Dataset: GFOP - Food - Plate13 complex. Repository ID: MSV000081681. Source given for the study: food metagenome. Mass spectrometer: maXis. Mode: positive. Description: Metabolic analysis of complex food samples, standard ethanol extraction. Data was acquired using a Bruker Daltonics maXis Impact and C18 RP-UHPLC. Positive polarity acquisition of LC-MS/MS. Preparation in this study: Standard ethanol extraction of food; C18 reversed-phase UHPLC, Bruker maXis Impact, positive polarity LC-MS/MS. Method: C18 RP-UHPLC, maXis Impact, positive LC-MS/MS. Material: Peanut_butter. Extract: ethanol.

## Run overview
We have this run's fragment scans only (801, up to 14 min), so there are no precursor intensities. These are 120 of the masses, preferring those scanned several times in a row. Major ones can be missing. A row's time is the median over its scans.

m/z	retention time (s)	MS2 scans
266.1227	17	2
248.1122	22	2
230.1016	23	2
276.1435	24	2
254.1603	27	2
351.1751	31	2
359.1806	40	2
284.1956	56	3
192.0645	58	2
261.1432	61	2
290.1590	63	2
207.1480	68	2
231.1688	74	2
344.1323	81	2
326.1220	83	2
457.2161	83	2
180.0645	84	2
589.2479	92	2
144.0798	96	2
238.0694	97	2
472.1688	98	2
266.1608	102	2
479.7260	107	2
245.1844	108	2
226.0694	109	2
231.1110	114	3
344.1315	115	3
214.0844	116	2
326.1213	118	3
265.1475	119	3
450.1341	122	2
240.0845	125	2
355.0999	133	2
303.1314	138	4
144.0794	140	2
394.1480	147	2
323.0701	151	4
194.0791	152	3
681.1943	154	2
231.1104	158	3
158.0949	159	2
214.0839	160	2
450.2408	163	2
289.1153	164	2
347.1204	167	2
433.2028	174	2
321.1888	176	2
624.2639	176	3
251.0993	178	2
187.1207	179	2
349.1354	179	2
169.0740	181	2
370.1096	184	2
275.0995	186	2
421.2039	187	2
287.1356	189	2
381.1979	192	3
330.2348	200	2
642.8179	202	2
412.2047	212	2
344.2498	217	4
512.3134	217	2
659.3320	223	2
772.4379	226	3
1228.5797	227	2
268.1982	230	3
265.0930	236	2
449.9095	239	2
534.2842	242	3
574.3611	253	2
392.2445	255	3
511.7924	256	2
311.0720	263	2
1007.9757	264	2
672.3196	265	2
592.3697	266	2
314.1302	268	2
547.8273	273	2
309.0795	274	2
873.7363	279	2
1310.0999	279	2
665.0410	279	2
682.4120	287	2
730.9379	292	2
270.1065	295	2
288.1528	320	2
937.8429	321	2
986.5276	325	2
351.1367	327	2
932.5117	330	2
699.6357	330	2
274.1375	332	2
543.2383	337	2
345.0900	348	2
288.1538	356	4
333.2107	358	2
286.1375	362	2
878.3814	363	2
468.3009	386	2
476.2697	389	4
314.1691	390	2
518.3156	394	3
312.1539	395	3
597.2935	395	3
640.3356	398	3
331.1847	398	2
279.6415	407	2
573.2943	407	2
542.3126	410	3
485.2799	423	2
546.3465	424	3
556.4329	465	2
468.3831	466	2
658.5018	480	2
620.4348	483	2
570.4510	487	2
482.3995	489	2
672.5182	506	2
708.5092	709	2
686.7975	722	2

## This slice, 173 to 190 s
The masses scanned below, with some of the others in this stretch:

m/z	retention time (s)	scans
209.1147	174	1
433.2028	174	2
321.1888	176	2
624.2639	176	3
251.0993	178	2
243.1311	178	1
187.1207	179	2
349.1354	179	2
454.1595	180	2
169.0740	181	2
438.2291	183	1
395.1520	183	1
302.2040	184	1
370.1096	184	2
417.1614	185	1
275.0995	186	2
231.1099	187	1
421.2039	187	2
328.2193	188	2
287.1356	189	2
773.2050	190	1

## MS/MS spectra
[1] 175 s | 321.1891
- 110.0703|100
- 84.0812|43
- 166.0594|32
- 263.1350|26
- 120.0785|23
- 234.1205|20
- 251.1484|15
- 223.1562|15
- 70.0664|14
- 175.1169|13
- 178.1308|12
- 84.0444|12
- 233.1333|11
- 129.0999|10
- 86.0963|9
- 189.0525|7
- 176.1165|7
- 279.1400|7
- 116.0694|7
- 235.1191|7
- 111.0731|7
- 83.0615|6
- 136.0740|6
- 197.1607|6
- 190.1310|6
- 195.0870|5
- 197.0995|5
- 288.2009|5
By mass alone: 116.0694 C5H10NO2+, 86.0963 C5H12N+, 84.0812 C5H10N+, 84.0444 C4H6NO+, 83.0615 C4H7N2+, 70.0664 C4H8N+. Commonly read as 84.0812 (lysine or pipecolate immonium), though other structures fit. Candidate ion formulas, none certain: C16H25N4O3+ 0.17.

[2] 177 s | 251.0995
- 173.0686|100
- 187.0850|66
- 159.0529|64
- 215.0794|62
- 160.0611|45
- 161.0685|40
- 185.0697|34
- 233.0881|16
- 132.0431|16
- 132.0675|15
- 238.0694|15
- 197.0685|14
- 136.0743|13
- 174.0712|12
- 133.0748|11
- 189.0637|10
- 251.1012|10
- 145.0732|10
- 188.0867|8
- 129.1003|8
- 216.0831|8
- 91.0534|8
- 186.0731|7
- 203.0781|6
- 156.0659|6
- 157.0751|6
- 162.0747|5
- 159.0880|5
Ion C12H15N2O4+, likely [M+H]+ of C12H14N2O4; structure open. Confidence 0.98.
Assigned peaks: 91.0534 C7H7+; 132.0431 C8H6NO+; 133.0748 C8H9N2+; 136.0743 C8H10NO+; 156.0659 C7H10NO3+ (loss of C5H5NO); 157.0751 C10H9N2+ (loss of C2H6O4); 159.0529 C9H7N2O+ (loss of C3H8O3); 160.0611 C6H10NO4+ (loss of C6H5N); 161.0685 C9H9N2O+ (loss of C3H6O3); 173.0686 C10H9N2O+ (loss of C2H6O3); 185.0697 C11H9N2O+; 187.0850 C11H11N2O+ (loss of CH2O2 + H2O); 189.0637 C10H9N2O2+ (loss of C2H6O2); 197.0685 C12H9N2O+ (loss of 3 H2O); 215.0794 C12H11N2O2+ (loss of 2 H2O); 251.1012 precursor
Ranked candidates for C12H14N2O4 [M+H]+: 0.18 2-(furan-2-yl)-5-(2S,3S,4-trihydroxybutyl)pyrazine, OCC(O)C(O)Cc1cnc(-c2ccco2)cn1; 0.12 2-(furan-2-yl)-6-(2S,3S,4-trihydroxybutyl)pyrazine, OCC(O)C(O)Cc1cncc(-c2ccco2)n1; 0.05 OCC(O)C(O)C(O)c1cnc2ccccc2n1; 0.65 not listed

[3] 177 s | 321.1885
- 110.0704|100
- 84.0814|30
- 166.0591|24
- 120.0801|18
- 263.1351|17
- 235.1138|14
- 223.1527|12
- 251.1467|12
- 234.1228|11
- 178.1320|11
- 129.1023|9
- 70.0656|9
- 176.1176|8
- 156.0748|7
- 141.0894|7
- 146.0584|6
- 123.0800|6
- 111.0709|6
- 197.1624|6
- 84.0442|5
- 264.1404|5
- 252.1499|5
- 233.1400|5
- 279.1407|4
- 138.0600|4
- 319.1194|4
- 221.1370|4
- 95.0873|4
By mass alone: 84.0814 C5H10N+, 70.0656 C4H8N+. Commonly read as 84.0814 (lysine or pipecolate immonium), though other structures fit.

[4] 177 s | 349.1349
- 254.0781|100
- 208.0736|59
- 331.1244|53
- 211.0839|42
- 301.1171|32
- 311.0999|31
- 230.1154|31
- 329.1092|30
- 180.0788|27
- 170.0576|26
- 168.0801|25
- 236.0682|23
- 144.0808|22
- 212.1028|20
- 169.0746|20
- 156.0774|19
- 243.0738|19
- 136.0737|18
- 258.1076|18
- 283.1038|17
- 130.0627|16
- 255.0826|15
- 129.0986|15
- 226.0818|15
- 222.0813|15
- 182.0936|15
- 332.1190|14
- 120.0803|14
Ion C17H21N2O6+, likely [M+H]+ of C17H20N2O6; structure open. Confidence 0.72.
Assigned peaks: 120.0803 C8H10N+; 130.0627 C9H8N+; 136.0737 C8H10NO+; 144.0808 C10H10N+; 168.0801 C12H10N+; 169.0746 C11H9N2+; 170.0576 C11H8NO+; 180.0788 C13H10N+; 182.0936 C13H12N+; 208.0736 C14H10NO+; 211.0839 C13H11N2O+; 230.1154 C14H16NO2+; 236.0682 C15H10NO2+; 243.0738 C13H11N2O3+; 254.0781 C15H12NO3+; 301.1171 C16H17N2O4+ (loss of CH4O2); 331.1244 C17H19N2O5+ (loss of H2O)

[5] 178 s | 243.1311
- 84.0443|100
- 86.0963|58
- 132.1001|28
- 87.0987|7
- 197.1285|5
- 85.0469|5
Ion C11H19N2O4+, likely [M+H]+ of C11H18N2O4; structure open. Confidence 0.83.
Assigned peaks: 84.0443 C4H6NO+; 86.0963 C5H12N+; 132.1001 C6H14NO2+; 197.1285 C10H17N2O2+ (loss of CH2O2)
Ranked candidates for C11H18N2O4 [M+H]+: 0.26 Pyroglutamylleucine, CC(C)CC(NC(=O)C1CCC(=O)N1)C(=O)O; 0.74 not listed

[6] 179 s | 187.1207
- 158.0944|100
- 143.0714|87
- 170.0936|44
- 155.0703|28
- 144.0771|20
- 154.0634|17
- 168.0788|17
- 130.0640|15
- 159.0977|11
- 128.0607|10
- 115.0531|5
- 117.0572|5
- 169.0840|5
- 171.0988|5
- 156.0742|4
[M+H]+ of C12H14N2; best candidate, uncertain: Tetrahydroharman, CC1NCCc2c1[nH]c1ccccc21. Confidence 0.63.
Assigned peaks: 115.0531 C9H7+ (loss of C3H8N2); 130.0640 C9H8N+ (loss of C3H7N); 158.0944 C11H12N+ (loss of CH3N); 170.0936 C12H12N+ (loss of NH3)
Ranked candidates for C12H14N2 [M+H]+: 0.63 Tetrahydroharman, CC1NCCc2c1[nH]c1ccccc21; 0.06 1-methyl-2,3,4,5-tetrahydro-1H-pyrido[4,3-b]indole, CC1NCCc2[nH]c3ccccc3c21; 0.31 not listed

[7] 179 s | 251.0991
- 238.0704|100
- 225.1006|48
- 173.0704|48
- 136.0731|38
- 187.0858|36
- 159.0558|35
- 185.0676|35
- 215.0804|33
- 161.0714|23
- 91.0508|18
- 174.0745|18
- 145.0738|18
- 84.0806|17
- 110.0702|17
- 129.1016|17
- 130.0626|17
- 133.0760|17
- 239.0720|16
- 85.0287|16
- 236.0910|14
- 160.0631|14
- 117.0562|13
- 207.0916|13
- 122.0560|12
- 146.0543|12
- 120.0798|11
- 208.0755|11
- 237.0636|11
Ion C12H15N2O4+, likely [M+H]+ of C12H14N2O4; structure open. A better scan would help confirm this. Confidence 0.89.
Assigned peaks: 84.0806 C5H10N+; 85.0287 C4H5O2+; 91.0508 C2H7N2O2+; 120.0798 C8H10N+; 133.0760 C8H9N2+; 145.0738 C9H9N2+; 159.0558 C9H7N2O+ (loss of C3H8O3); 161.0714 C9H9N2O+ (loss of C3H6O3); 173.0704 C10H9N2O+ (loss of C2H6O3); 187.0858 C11H11N2O+ (loss of CH2O2 + H2O); 215.0804 C12H11N2O2+ (loss of 2 H2O)
Ranked candidates for C12H14N2O4 [M+H]+: 0.14 2-(furan-2-yl)-5-(2S,3S,4-trihydroxybutyl)pyrazine, OCC(O)C(O)Cc1cnc(-c2ccco2)cn1; 0.10 2-(furan-2-yl)-6-(2S,3S,4-trihydroxybutyl)pyrazine, OCC(O)C(O)Cc1cncc(-c2ccco2)n1; 0.04 OCC(O)C(O)C(O)c1cnc2ccccc2n1; 0.72 not listed

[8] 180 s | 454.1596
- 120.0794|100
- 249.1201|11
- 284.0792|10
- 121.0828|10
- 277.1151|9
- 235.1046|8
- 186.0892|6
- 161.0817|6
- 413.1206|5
Ion C20H28N3O7S+, likely [M+H]+ of C20H27N3O7S; structure open. Confidence 0.82.
Assigned peaks: 120.0794 C8H10N+; 161.0817 C7H13O4+; 186.0892 C12H12NO+; 235.1046 C12H15N2O3+; 249.1201 C13H17N2O3+; 277.1151 C14H17N2O4+; 284.0792 C9H18NO7S+
Ranked candidates for C20H27N3O7S [M+H]+: 0.16 C=CC[S+]([O-])CC(NC(=O)C(Cc1ccccc1)NC(=O)CCC(N)C(=O)O)C(=O)O (in silico); 0.84 not listed

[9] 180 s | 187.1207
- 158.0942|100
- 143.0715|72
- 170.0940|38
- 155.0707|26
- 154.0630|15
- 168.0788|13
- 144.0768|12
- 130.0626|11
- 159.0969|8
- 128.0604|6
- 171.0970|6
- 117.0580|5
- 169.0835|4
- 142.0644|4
[M+H]+ of C12H14N2; best candidate, uncertain: Tetrahydroharman, CC1NCCc2c1[nH]c1ccccc21. Confidence 0.63.
Assigned peaks: 130.0626 C9H8N+ (loss of C3H7N); 142.0644 C10H8N+ (loss of C2H7N); 158.0942 C11H12N+ (loss of CH3N); 170.0940 C12H12N+ (loss of NH3)
Ranked candidates for C12H14N2 [M+H]+: 0.63 Tetrahydroharman, CC1NCCc2c1[nH]c1ccccc21; 0.06 1-methyl-2,3,4,5-tetrahydro-1H-pyrido[4,3-b]indole, CC1NCCc2[nH]c3ccccc3c21; 0.31 not listed

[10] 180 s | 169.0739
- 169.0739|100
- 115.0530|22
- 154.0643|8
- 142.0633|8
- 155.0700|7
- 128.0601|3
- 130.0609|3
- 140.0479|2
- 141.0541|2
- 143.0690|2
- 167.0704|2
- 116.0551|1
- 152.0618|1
Ion C11H9N2+, likely [M+H]+ of C11H8N2; structure open. Confidence 1.00.
Assigned peaks: 115.0530 C9H7+ (loss of C2H2N2); 140.0479 C10H6N+ (loss of CH3N); 142.0633 C10H8N+ (loss of HCN)
Ranked candidates for C11H8N2 [M+H]+: 0.17 Norharman, c1ccc2c(c1)[nH]c1cnccc12; 0.07 Carboline, c1ccc2c(c1)[nH]c1ncccc12; 0.05 1H-perimidine, C1=Nc2cccc3cccc(c23)N1; 0.71 not listed

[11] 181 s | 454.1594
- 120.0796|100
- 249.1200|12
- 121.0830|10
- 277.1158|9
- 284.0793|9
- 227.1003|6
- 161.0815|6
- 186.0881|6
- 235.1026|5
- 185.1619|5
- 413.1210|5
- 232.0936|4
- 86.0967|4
Ion C20H28N3O7S+, likely [M+H]+ of C20H27N3O7S; structure open. Confidence 0.80.
Assigned peaks: 86.0967 C5H12N+; 120.0796 C8H10N+; 161.0815 C7H13O4+; 185.1619 C10H21N2O+; 227.1003 C10H15N2O4+; 249.1200 C13H17N2O3+; 277.1158 C14H17N2O4+; 284.0793 C9H18NO7S+
Ranked candidates for C20H27N3O7S [M+H]+: 0.16 C=CC[S+]([O-])CC(NC(=O)C(Cc1ccccc1)NC(=O)CCC(N)C(=O)O)C(=O)O (in silico); 0.84 not listed

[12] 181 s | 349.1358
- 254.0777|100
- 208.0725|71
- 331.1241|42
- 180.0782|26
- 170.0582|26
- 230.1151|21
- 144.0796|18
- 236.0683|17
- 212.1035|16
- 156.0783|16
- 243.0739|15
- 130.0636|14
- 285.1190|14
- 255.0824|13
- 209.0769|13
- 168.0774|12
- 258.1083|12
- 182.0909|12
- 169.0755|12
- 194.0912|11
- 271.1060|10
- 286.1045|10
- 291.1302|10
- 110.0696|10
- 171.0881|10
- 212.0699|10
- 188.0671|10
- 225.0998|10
Best ion formula, uncertain: C17H21N2O6+. A better scan would help confirm this. Confidence 0.72.
Assigned peaks: 130.0636 C9H8N+; 144.0796 C10H10N+; 156.0783 C11H10N+; 169.0755 C11H9N2+; 170.0582 C11H8NO+; 180.0782 C13H10N+; 212.0699 C13H10NO2+; 225.0998 C14H13N2O+; 230.1151 C14H16NO2+; 236.0683 C15H10NO2+; 243.0739 C13H11N2O3+; 271.1060 C15H15N2O3+ (loss of C2H6O3); 286.1045 C16H16NO4+ (loss of CH5NO2); 291.1302 C15H19N2O4+ (loss of C2H2O2); 331.1241 C17H19N2O5+ (loss of H2O)

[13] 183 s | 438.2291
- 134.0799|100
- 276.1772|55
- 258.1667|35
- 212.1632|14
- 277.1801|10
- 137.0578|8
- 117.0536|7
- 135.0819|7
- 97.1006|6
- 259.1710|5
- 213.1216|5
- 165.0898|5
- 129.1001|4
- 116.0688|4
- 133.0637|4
Best ion formula, uncertain: C19H36NO10+. Confidence 0.82.
Assigned peaks: 97.1006 C7H13+; 116.0688 C5H10NO2+; 117.0536 C5H9O3+; 133.0637 C9H9O+; 134.0799 C5H12NO3+; 137.0578 C8H9O2+; 165.0898 C10H13O2+; 212.1632 C12H22NO2+; 258.1667 C13H24NO4+; 276.1772 C13H26NO5+

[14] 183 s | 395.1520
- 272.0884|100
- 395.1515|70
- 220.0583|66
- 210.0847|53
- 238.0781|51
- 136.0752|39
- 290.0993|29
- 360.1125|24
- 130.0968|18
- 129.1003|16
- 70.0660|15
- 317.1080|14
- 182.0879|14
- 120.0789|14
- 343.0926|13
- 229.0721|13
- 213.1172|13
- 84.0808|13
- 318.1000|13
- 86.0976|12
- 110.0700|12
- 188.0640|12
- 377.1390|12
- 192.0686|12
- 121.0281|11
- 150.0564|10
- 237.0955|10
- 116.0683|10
Precursor loses H2O to 377.1390, H2O + NH3 to 360.1125, C6H6 to 317.1080. By mass alone: 116.0683 C5H10NO2+, 86.0976 C5H12N+, 84.0808 C5H10N+, 70.0660 C4H8N+.

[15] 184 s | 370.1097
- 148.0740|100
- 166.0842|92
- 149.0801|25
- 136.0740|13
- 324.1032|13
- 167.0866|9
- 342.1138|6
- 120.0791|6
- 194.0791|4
Precursor loses CH2O2 to 324.1032. Candidate ion formulas, none certain: C20H17FNO5+ 0.12.

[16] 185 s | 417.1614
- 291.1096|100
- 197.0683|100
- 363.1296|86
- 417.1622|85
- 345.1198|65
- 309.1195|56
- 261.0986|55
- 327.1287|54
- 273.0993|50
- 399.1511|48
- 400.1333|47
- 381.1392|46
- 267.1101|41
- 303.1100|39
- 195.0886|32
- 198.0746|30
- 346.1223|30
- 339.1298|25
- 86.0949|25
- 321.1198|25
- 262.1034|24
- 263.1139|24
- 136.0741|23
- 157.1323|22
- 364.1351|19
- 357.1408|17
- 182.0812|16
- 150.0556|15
Precursor loses NH3 to 400.1333, H2O to 399.1511, 2 H2O to 381.1392, 3 H2O to 363.1296. Candidate ion formulas, none certain: C21H25N2O7+ 0.52; C16H25N4O9+ 0.25; C19H26N2NaO7+ 0.16. If right, neutral C21H24N2O7, [M+H]+. Assuming C21H25N2O7+: fragments: 400.1333 C21H22NO7+, 399.1511 C21H23N2O6+, 381.1392 C21H21N2O5+, 357.1408 C19H21N2O5+, 345.1198 C21H17N2O3+, 321.1198 C19H17N2O3+, 303.1100 C19H15N2O2+, 291.1096 C18H15N2O2+, 273.0993 C18H13N2O+, 267.1101 C16H15N2O2+, 197.0683 C12H9N2O+, 182.0812 C9H12NO3+, 157.1323 C8H17N2O+, 150.0556 C8H8NO2+, 136.0741 C8H10NO+, 86.0949 C5H12N+.

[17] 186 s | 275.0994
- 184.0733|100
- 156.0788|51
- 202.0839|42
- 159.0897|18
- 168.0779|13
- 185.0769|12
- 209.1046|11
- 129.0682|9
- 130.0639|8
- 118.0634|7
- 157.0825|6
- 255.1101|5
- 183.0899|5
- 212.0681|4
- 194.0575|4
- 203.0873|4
Candidate ion formulas, none certain: C14H15N2O4+ 0.86. If right, neutral C14H14N2O4, [M+H]+. Assuming C14H15N2O4+: fragment formulas: 212.0681 C13H10NO2+, 202.0839 C12H12NO2+, 194.0575 C13H8NO+, 183.0899 C12H11N2+, 159.0897 C10H11N2+, 156.0788 C11H10N+, 130.0639 C9H8N+, 129.0682 C10H9+, 118.0634 C8H8N+.

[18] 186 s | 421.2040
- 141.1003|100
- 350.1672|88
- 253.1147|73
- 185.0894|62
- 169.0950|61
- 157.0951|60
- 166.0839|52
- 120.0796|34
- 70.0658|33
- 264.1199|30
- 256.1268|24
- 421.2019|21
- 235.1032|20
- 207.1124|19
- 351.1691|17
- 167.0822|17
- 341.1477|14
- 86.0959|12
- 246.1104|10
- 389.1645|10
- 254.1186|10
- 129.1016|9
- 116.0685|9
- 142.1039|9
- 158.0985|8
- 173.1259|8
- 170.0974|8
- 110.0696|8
Ion C20H29N4O6+, likely [M+H]+ of C20H28N4O6; structure open. A better scan would help confirm this. Confidence 0.93.
Assigned peaks: 70.0658 C4H8N+; 86.0959 C5H12N+; 110.0696 C5H8N3+; 120.0796 C8H10N+; 129.1016 C6H13N2O+; 141.1003 C7H13N2O+; 157.0951 C7H13N2O2+; 167.0822 C8H11N2O2+; 169.0950 C8H13N2O2+; 173.1259 C8H17N2O2+; 185.0894 C8H13N2O3+; 207.1124 C11H15N2O2+; 235.1032 C7H15N4O5+; 246.1104 C14H16NO3+; 256.1268 C11H18N3O4+; 350.1672 C17H24N3O5+ (loss of C3H5NO); 421.2019 precursor
Ranked candidates for C20H28N4O6 [M+H]+: 0.19 CC(N)C(=O)N1CCCC1C(=O)NC(CO)C(=O)NC(Cc1ccccc1)C(=O)O (in silico); 0.81 not listed

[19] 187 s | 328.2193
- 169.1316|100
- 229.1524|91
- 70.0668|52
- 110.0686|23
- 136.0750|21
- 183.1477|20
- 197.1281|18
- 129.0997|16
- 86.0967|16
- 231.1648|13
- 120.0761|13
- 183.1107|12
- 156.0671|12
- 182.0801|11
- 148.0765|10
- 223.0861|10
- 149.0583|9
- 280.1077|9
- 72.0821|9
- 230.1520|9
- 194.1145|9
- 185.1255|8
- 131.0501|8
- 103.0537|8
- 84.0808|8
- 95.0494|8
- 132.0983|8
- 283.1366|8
Ion C16H30N3O4+, likely [M+H]+ of C16H29N3O4; structure open. Confidence 0.77.
Assigned peaks: 72.0821 C4H10N+; 84.0808 C5H10N+; 86.0967 C5H12N+; 95.0494 C6H7O+; 103.0537 C8H7+; 120.0761 C3H10N3O2+; 131.0501 C9H7O+; 136.0750 C8H10NO+; 148.0765 C9H10NO+; 149.0583 C9H9O2+; 169.1316 C9H17N2O+; 182.0801 C9H12NO3+; 183.1107 C9H15N2O2+; 183.1477 C10H19N2O+; 185.1255 C9H17N2O2+; 197.1281 C10H17N2O2+; 229.1524 C11H21N2O3+ (loss of C5H9NO); 230.1520 C15H20NO+
Ranked candidates for C16H29N3O4 [M+H]+: 0.22 Diprotin B, CC(C)CC(NC(=O)C1CCCN1C(=O)C(N)C(C)C)C(=O)O; 0.20 CCC(C)C(NC(=O)C1CCCN1C(=O)C(N)C(C)C)C(=O)O; 0.04 Pro-Val-Ile, CCC(C)C(NC(=O)C(NC(=O)C1CCCN1)C(C)C)C(=O)O; 0.03 Ile-Pro-Val, CCC(C)C(N)C(=O)N1CCCC1C(=O)NC(C(=O)O)C(C)C; 0.51 not listed

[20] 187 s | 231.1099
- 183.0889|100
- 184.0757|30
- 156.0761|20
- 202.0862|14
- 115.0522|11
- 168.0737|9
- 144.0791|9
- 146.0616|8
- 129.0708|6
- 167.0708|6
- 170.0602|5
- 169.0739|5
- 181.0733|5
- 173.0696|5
Candidate ion formulas, none certain: C13H15N2O2+ 0.50.

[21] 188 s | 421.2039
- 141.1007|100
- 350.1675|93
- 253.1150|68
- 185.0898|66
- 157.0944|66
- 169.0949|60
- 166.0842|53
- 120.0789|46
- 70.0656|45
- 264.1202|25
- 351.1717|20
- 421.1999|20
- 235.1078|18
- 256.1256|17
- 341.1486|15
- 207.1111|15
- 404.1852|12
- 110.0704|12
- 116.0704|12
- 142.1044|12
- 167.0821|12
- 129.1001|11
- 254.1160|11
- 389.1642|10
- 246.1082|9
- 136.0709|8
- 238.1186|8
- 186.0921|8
Ion C20H29N4O6+, likely [M+H]+ of C20H28N4O6; structure open. Confidence 0.95.
Assigned peaks: 70.0656 C4H8N+; 110.0704 C5H8N3+; 116.0704 C5H10NO2+; 120.0789 C8H10N+; 129.1001 C6H13N2O+; 136.0709 C3H10N3O3+; 141.1007 C7H13N2O+; 167.0821 C8H11N2O2+; 169.0949 C8H13N2O2+; 185.0898 C8H13N2O3+; 207.1111 C11H15N2O2+; 238.1186 C11H16N3O3+; 246.1082 C9H16N3O5+; 256.1256 C11H18N3O4+; 341.1486 C19H21N2O4+; 350.1675 C17H24N3O5+ (loss of C3H5NO)
Ranked candidates for C20H28N4O6 [M+H]+: 0.22 CC(N)C(=O)N1CCCC1C(=O)NC(CO)C(=O)NC(Cc1ccccc1)C(=O)O (in silico); 0.78 not listed

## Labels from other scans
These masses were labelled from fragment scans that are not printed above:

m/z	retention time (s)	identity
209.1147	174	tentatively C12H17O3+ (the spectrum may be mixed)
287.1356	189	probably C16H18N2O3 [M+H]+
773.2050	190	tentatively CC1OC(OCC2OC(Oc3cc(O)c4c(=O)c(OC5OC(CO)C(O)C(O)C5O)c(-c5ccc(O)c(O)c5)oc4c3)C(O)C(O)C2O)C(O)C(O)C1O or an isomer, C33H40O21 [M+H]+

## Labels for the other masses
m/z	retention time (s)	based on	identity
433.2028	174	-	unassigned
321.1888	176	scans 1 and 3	unassigned
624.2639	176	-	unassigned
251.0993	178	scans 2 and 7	probably C12H14N2O4 [M+H]+
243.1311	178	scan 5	probably C11H18N2O4 [M+H]+
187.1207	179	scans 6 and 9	tentatively Tetrahydroharman, C12H14N2 [M+H]+
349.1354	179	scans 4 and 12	probably C17H20N2O6 [M+H]+
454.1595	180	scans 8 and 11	probably C20H27N3O7S [M+H]+
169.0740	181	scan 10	probably C11H8N2 [M+H]+
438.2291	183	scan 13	tentatively C19H36NO10+
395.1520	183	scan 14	unassigned
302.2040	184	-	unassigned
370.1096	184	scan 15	unassigned
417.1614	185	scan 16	unassigned
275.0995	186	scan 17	unassigned
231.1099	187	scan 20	unassigned
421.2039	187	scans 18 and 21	probably C20H28N4O6 [M+H]+
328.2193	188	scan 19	probably C16H29N3O4 [M+H]+